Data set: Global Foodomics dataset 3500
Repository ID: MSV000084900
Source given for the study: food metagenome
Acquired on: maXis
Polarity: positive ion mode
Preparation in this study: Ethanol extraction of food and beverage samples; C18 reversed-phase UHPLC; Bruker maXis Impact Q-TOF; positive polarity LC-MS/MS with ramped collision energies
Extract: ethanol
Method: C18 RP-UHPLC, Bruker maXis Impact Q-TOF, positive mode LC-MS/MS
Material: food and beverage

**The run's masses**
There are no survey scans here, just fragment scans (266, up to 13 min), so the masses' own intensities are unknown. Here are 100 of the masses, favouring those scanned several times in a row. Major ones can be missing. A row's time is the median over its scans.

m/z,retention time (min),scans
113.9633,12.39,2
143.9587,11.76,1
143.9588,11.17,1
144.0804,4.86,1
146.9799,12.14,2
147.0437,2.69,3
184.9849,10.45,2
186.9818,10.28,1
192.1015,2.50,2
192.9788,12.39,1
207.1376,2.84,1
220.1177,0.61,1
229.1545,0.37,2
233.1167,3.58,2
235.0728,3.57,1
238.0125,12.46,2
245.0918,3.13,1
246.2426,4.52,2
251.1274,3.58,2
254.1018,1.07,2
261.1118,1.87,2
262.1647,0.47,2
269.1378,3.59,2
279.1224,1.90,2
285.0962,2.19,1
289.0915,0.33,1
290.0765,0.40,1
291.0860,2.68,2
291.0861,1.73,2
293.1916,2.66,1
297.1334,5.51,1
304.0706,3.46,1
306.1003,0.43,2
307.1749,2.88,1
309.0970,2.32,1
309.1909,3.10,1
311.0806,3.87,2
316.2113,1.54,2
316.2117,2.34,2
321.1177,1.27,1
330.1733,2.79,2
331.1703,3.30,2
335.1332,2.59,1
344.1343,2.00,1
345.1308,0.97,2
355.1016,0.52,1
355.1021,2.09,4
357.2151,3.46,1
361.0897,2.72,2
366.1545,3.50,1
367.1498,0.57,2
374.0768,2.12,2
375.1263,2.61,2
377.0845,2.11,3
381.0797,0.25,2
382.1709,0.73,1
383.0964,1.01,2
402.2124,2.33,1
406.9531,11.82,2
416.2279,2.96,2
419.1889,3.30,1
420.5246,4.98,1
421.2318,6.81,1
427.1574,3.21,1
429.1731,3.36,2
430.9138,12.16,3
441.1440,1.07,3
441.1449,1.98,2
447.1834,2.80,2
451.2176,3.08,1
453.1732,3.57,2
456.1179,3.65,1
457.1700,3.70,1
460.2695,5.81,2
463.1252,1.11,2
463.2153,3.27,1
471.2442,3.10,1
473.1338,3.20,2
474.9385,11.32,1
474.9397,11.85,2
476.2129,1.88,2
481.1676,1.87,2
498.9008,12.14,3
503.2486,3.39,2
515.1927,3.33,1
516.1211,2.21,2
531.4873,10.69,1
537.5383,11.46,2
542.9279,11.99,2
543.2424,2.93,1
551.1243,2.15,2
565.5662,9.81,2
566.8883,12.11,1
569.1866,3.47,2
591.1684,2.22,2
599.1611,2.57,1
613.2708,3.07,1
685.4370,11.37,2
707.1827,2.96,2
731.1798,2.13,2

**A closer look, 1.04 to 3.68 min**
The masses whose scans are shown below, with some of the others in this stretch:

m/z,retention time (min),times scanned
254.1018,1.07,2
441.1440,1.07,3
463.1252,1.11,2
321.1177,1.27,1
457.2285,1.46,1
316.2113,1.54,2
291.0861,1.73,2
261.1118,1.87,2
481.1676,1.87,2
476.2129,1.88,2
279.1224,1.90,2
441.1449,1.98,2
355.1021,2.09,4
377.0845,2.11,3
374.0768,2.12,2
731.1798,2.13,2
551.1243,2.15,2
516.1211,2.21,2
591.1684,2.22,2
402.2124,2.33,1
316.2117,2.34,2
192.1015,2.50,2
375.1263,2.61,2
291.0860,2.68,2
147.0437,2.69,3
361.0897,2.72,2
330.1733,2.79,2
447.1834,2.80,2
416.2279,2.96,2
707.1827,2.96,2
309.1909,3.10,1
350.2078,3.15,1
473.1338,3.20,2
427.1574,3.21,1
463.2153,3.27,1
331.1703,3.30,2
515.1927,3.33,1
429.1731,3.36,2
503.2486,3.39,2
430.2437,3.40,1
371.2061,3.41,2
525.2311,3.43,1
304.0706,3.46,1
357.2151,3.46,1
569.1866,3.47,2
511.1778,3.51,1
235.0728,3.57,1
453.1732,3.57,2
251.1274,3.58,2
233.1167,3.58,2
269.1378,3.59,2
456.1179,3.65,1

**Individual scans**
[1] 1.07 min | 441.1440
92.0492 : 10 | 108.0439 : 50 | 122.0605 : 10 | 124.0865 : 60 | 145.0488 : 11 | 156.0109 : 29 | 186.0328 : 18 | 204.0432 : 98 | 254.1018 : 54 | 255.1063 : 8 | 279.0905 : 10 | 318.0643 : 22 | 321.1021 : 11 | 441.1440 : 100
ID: Likely Cc1cc(C)nc(NS(=O)(=O)c2ccc(NC3OC(CO)C(O)C(O)C3O)cc2)n1 (C18H24N4O7S, [M+H]+). Likely class: Benzene and substituted derivatives.
Possible structures for C18H24N4O7S [M+H]+ (probability):
Cc1cc(C)nc(NS(=O)(=O)c2ccc(NC3OC(CO)C(O)C(O)C3O)cc2)n1 0.77
something else 0.23
Annotated peaks:
m/z 441.1440 C18H25N4O7S+ (precursor)
m/z 321.1021 C16H19NO4S+•
m/z 318.0643 C12H16NO7S+ loss of C6H9N3
m/z 279.0905 C12H15N4O2S+ loss of C6H10O5
m/z 254.1018 C12H16NO5+ loss of C6H9N3O2S
m/z 156.0109 C6H6NO2S+
m/z 145.0488 C6H9O4+
m/z 124.0865 C6H10N3+
m/z 122.0605 C7H8NO+
m/z 108.0439 C6H6NO+
m/z 92.0492 C6H6N+

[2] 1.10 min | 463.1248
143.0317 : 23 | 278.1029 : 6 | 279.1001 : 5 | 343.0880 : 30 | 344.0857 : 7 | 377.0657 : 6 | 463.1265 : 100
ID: Elutes with scan 1, and the two masses fit one molecule, C18H24N4O7S, as [M+H]+ there and [M+Na]+ here. Likely Cc1cc(C)nc(NS(=O)(=O)c2ccc(NC3OC(CO)C(O)C(O)C3O)cc2)n1 (C18H24N4O7S, [M+Na]+). Likely class: Benzene and substituted derivatives. This ion alone may not settle the call.
Annotated peaks:
m/z 463.1265 C18H24N4NaO7S+ (precursor)
m/z 343.0880 C15H16N2NaO6+ loss of C3H8N2OS
m/z 279.1001 C10H19N2O5S+ loss of C8H5N2NaO2

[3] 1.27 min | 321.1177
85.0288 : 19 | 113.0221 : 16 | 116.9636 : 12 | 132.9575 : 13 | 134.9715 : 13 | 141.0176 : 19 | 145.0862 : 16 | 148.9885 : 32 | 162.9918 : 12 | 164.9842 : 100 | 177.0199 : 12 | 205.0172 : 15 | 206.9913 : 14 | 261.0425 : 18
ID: Precursor loses C6H8O6 to 145.0862.

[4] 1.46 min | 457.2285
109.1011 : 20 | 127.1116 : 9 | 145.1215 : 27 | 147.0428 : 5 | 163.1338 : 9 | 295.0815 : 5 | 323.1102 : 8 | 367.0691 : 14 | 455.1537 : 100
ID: Fragments with one fitting formula: 127.1116 C8H15O+, 109.1011 C8H13+.

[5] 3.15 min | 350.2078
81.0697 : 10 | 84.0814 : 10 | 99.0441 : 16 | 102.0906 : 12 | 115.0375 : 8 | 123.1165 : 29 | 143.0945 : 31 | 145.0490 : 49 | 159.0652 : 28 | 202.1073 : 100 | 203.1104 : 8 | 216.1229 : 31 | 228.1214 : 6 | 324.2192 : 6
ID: Fragments with one fitting formula: 145.0490 C6H9O4+, 123.1165 C9H15+, 102.0906 C5H12NO+, 99.0441 C5H7O2+, 81.0697 C6H9+.

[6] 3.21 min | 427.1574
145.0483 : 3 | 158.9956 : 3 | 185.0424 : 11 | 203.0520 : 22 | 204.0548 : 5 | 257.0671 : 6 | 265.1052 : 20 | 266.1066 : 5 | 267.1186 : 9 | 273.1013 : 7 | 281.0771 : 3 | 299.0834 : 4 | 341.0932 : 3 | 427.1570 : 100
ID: Ion C18H28NaO10+, likely [M+Na]+ of C18H28O10; structure open.

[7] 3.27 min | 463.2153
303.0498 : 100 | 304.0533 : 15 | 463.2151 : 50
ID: Composition C19H36NaO11+; not identified further. This scan alone may not settle the call. Some main peaks are unassigned, so the spectrum may be mixed.

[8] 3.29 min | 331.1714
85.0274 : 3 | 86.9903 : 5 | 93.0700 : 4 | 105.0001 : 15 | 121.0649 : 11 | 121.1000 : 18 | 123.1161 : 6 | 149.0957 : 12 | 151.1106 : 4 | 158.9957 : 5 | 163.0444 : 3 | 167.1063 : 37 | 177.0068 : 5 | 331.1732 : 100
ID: Best ion formula, uncertain: C14H28NaO7+. This ion alone may not settle the call.
Annotated peaks:
m/z 331.1732 C14H28NaO7+ (precursor)
m/z 167.1063 C10H15O2+
m/z 151.1106 C10H15O+
m/z 149.0957 C10H13O+
m/z 123.1161 C9H15+
m/z 121.1000 C9H13+
m/z 121.0649 C8H9O+
m/z 93.0700 C7H9+
m/z 85.0274 C4H5O2+

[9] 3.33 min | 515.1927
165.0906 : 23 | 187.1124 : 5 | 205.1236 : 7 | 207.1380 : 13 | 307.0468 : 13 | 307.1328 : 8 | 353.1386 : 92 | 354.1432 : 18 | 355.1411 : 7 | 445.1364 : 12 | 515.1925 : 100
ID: Best ion formula, uncertain: C22H36NaO10S+.
Annotated peaks:
m/z 515.1925 C22H36NaO10S+ (precursor)
m/z 353.1386 C16H26NaO5S+ loss of C6H10O5
m/z 307.1328 C15H24NaO3S+
m/z 307.0468 C11H15O8S+
m/z 207.1380 C13H19O2+
m/z 165.0906 C10H13O2+

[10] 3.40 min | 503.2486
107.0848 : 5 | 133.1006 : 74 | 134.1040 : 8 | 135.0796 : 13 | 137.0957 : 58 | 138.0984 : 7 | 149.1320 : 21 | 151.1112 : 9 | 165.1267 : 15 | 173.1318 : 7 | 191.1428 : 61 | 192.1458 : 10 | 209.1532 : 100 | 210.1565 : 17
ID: [M+H]+ of C24H38O11; a weak lead is CC1=C(C=CC(C)OC2OC(COC3OCC(O)C(O)C3O)C(O)C(O)C2O)C(C)(C)CC(=O)C1 or something close to it.
Possible structures for C24H38O11 [M+H]+ (probability):
CC1=C(C=CC(C)OC2OC(COC3OCC(O)C(O)C3O)C(O)C(O)C2O)C(C)(C)CC(=O)C1 0.25
CC1=CC(=O)CC(C)(C)C1C=CC(C)OC1OC(COC2OC(CO)C(O)C2O)C(O)C(O)C1O 0.07
CC1=C(C=CC(C)OC2OC(CO)C(O)C(O)C2OC2OCC(O)(CO)C2O)C(C)(C)CC(=O)C1 0.05
3-Oxo-alpha-ionol 9-[apiosyl-(1->6)-glucoside], CC1=CC(=O)CC(C)(C)C1C=CC(C)OC1OC(COC2OCC(O)(CO)C2O)C(O)C(O)C1O 0.03
something else 0.60
Annotated peaks:
m/z 209.1532 C13H21O2+
m/z 191.1428 C13H19O+
m/z 173.1318 C13H17+
m/z 165.1267 C11H17O+
m/z 151.1112 C10H15O+
m/z 149.1320 C11H17+
m/z 137.0957 C9H13O+
m/z 135.0796 C9H11O+
m/z 133.1006 C10H13+
m/z 107.0848 C8H11+

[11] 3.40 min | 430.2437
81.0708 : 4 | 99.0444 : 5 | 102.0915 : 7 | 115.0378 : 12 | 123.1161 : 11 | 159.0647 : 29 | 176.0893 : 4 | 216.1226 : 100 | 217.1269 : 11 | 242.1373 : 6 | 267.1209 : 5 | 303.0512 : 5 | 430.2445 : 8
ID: Likely COC(=O)CCC(=O)OCCN1C(C)(C)CC(OC(=O)CCC(=O)OC)CC1(C)C (C21H35NO8, [M+H]+).
Possible structures for C21H35NO8 [M+H]+ (probability):
COC(=O)CCC(=O)OCCN1C(C)(C)CC(OC(=O)CCC(=O)OC)CC1(C)C 0.78
something else 0.22
Annotated peaks:
m/z 430.2445 C21H36NO8+ (precursor)
m/z 242.1373 C12H20NO4+ loss of C9H16O4
m/z 216.1226 C10H18NO4+
m/z 159.0647 C7H11O4+
m/z 123.1161 C9H15+
m/z 115.0378 C5H7O3+
m/z 102.0915 C5H12NO+
m/z 99.0444 C5H7O2+

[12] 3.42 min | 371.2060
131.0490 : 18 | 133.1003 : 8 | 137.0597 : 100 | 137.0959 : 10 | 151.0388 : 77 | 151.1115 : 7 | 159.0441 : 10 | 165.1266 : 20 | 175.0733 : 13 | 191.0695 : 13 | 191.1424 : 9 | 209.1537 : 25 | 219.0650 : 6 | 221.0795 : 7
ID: Ion C19H31O7+, likely [M+H]+ of C19H30O7; structure open.
Annotated peaks:
m/z 209.1537 C13H21O2+ loss of C6H10O5
m/z 191.1424 C13H19O+ loss of C6H12O6
m/z 191.0695 C11H11O3+
m/z 165.1266 C11H17O+
m/z 159.0441 C10H7O2+
m/z 151.1115 C10H15O+
m/z 151.0388 C8H7O3+
m/z 137.0959 C9H13O+
m/z 137.0597 C8H9O2+
m/z 133.1003 C10H13+
m/z 131.0490 C9H7O+

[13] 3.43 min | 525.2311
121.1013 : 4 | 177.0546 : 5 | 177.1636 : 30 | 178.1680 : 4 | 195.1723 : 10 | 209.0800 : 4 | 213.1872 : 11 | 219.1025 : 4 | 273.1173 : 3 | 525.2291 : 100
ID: Comes out with scan 10, and the two masses fit one molecule, C24H38O11, as [M+H]+ there and [M+Na]+ here. So this ion is probably C24H38NaO11+.
Possible structures for C24H38O11 [M+Na]+ (probability):
CC(=O)C=CC1=C(C)CC(OC2OC(COC3OCC(O)(CO)C3O)C(O)C(O)C2O)CC1(C)C 0.09
Eriojaposide A, CC1=CC(=O)CC(C)(C)C1C=CC(C)OC1OC(COC2OCC(O)C(O)C2O)C(O)C(O)C1O 0.08
CC(=O)C=CC1=C(C)C(OC2OC(COC3OC(CO)C(O)C3O)C(O)C(O)C2O)CCC1(C)C 0.03
something else 0.80
Annotated peaks:
m/z 525.2291 C24H38NaO11+ (precursor)
m/z 273.1173 C9H21O9+
m/z 209.0800 C11H13O4+
m/z 195.1723 C11H24NaO+
m/z 177.1636 C13H21+
m/z 177.0546 C10H9O3+
m/z 121.1013 C9H13+

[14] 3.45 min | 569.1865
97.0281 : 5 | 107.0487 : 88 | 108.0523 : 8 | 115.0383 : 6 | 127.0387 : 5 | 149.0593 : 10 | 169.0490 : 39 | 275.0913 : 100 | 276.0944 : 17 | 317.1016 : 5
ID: Ion C26H33O14+, likely [M+H]+ of C26H32O14; structure open.
Annotated peaks:
m/z 317.1016 C17H17O6+
m/z 275.0913 C15H15O5+
m/z 169.0490 C8H9O4+
m/z 149.0593 C9H9O2+
m/z 127.0387 C6H7O3+
m/z 115.0383 C5H7O3+
m/z 107.0487 C7H7O+
m/z 97.0281 C5H5O2+

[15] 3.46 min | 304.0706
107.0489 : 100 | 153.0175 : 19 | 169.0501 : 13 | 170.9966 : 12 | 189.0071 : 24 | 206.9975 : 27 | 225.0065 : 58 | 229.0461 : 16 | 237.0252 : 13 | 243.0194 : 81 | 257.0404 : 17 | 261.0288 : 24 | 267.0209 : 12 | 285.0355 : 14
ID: Likely calcium adduct ion: CaC10H18NO7+.

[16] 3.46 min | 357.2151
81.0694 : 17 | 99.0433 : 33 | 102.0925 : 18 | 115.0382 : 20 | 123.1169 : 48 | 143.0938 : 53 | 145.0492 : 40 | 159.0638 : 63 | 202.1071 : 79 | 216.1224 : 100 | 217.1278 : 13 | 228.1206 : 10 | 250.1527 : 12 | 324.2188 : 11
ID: Likely magnesium adduct ion: MgC17H34N2O2Cl+.

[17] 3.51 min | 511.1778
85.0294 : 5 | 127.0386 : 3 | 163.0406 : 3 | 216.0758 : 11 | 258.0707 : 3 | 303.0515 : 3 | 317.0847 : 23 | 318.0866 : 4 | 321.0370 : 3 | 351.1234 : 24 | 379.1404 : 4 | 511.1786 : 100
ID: Ion C22H32NaO12+, likely [M+Na]+ of C22H32O12; structure open.

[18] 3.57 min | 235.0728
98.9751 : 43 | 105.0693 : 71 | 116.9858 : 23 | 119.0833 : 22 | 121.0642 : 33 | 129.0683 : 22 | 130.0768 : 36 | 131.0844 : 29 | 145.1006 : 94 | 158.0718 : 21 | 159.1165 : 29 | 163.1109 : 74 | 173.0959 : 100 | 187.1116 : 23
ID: Fragments with one fitting formula: 121.0642 C8H9O+, 105.0693 C8H9+.

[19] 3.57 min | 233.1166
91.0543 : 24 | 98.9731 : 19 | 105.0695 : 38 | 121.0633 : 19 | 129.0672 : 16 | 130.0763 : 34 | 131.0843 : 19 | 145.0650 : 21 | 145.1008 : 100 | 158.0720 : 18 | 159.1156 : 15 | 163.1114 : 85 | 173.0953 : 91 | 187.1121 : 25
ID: Ion C14H17O3+, likely [M+H]+ of C14H16O3; structure open.
Annotated peaks:
m/z 187.1121 C13H15O+ loss of CH2O2
m/z 173.0953 C12H13O+ loss of C2H4O2
m/z 163.1114 C11H15O+ loss of C3H2O2
m/z 159.1156 C12H15+ loss of C2H2O3
m/z 158.0720 C11H10O+•
m/z 145.1008 C11H13+ loss of C3H4O3
m/z 145.0650 C10H9O+ loss of C4H8O2
m/z 131.0843 C10H11+ loss of C4H6O3
m/z 105.0695 C8H9+ loss of C6H8O3
m/z 91.0543 C7H7+ loss of C7H10O3

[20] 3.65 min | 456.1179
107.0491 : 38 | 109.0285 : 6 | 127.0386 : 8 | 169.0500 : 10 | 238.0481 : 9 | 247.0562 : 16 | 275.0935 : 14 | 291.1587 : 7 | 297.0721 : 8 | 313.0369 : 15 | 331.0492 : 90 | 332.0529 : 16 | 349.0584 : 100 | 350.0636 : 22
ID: Fragments with one fitting formula: 127.0386 C6H7O3+, 109.0285 C6H5O2+, 107.0491 C7H7O+.

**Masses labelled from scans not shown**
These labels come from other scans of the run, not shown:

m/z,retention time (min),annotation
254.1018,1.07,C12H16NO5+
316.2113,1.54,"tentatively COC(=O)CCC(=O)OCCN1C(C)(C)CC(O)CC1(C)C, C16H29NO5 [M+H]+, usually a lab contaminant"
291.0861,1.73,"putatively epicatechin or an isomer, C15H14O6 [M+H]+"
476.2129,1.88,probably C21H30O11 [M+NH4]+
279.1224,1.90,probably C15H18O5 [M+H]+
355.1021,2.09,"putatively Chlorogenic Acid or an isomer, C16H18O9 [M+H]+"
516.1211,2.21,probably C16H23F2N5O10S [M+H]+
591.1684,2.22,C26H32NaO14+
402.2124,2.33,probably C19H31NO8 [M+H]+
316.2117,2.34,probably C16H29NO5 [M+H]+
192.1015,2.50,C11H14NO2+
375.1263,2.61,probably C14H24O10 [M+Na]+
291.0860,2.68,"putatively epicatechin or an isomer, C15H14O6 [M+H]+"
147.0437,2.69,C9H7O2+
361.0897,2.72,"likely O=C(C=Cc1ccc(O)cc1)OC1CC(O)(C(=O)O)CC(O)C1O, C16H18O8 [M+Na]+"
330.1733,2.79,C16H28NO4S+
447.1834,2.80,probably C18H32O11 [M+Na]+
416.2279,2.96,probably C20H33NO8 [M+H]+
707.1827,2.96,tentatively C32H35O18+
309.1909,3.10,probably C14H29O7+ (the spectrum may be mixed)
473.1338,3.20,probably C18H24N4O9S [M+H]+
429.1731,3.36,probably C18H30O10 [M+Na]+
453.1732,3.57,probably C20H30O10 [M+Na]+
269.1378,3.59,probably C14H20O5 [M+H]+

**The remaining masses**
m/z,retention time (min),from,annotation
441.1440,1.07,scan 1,"likely Cc1cc(C)nc(NS(=O)(=O)c2ccc(NC3OC(CO)C(O)C(O)C3O)cc2)n1, C18H24N4O7S [M+H]+"
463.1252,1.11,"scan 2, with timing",probably [M+Na]+ of the molecule that gives 441.1440 (C18H24N4O7S)
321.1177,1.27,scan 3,unknown
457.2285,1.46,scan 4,unknown
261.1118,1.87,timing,probably [M+H-H2O]+ of the molecule that gives 279.1224 (C15H18O5)
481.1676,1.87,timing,probably [M+Na]+ of the molecule that gives 476.2129 (C21H30O11)
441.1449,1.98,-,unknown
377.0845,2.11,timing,probably [M+Na]+ of the molecule that gives 355.1021 (putatively Chlorogenic Acid or an isomer)
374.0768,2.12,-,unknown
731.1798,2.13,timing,probably [2M+Na]+ of the molecule that gives 355.1021 (putatively Chlorogenic Acid or an isomer)
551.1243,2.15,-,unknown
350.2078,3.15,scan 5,unknown
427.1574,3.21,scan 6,probably C18H28O10 [M+Na]+
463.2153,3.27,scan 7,probably C19H36NaO11+ (the spectrum may be mixed)
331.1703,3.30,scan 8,tentatively C14H28NaO7+
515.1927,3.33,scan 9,tentatively C22H36NaO10S+
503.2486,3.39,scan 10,"tentatively CC1=C(C=CC(C)OC2OC(COC3OCC(O)C(O)C3O)C(O)C(O)C2O)C(C)(C)CC(=O)C1 or an isomer, C24H38O11 [M+H]+"
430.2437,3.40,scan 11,"likely COC(=O)CCC(=O)OCCN1C(C)(C)CC(OC(=O)CCC(=O)OC)CC1(C)C, C21H35NO8 [M+H]+, usually a lab contaminant"
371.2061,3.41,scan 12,probably C19H30O7 [M+H]+
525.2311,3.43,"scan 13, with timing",probably [M+Na]+ of the molecule that gives 503.2486 (C24H38O11)
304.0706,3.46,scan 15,probably a calcium adduct ion
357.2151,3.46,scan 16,probably a magnesium adduct ion
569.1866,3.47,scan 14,probably C26H32O14 [M+H]+
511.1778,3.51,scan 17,probably C22H32O12 [M+Na]+
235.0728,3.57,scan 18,unknown
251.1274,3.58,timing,probably [M+H-H2O]+ of the molecule that gives 269.1378 (C14H20O5)
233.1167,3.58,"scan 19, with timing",probably [M+H-2H2O]+ of the molecule that gives 269.1378 (C14H20O5)
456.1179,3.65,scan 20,unknown

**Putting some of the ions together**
- At 1.07 min, 2 masses probably come from one molecule, likely Cc1cc(C)nc(NS(=O)(=O)c2ccc(NC3OC(CO)C(O)C(O)C3O)cc2)n1 (C18H24N4O7S): 441.1440 [M+H]+ and 463.1252 [M+Na]+.
- At 1.88 min, 2 masses probably come from one molecule, C21H30O11: 476.2129 [M+NH4]+ and 481.1676 [M+Na]+.
- At 1.90 min, 2 masses probably come from one molecule, C15H18O5: 279.1224 [M+H]+ and 261.1118 [M+H-H2O]+.
- At 2.09 min, 3 masses probably come from one molecule, putatively Chlorogenic Acid or an isomer (C16H18O9): 355.1021 [M+H]+, 377.0845 [M+Na]+ and 731.1798 [2M+Na]+.
- At 3.39 min, 2 masses probably come from one molecule, tentatively CC1=C(C=CC(C)OC2OC(COC3OCC(O)C(O)C3O)C(O)C(O)C2O)C(C)(C)CC(=O)C1 or an isomer (C24H38O11): 503.2486 [M+H]+ and 525.2311 [M+Na]+.
- At 3.59 min, 3 masses probably come from one molecule, C14H20O5: 269.1378 [M+H]+, 251.1274 [M+H-H2O]+ and 233.1167 [M+H-2H2O]+.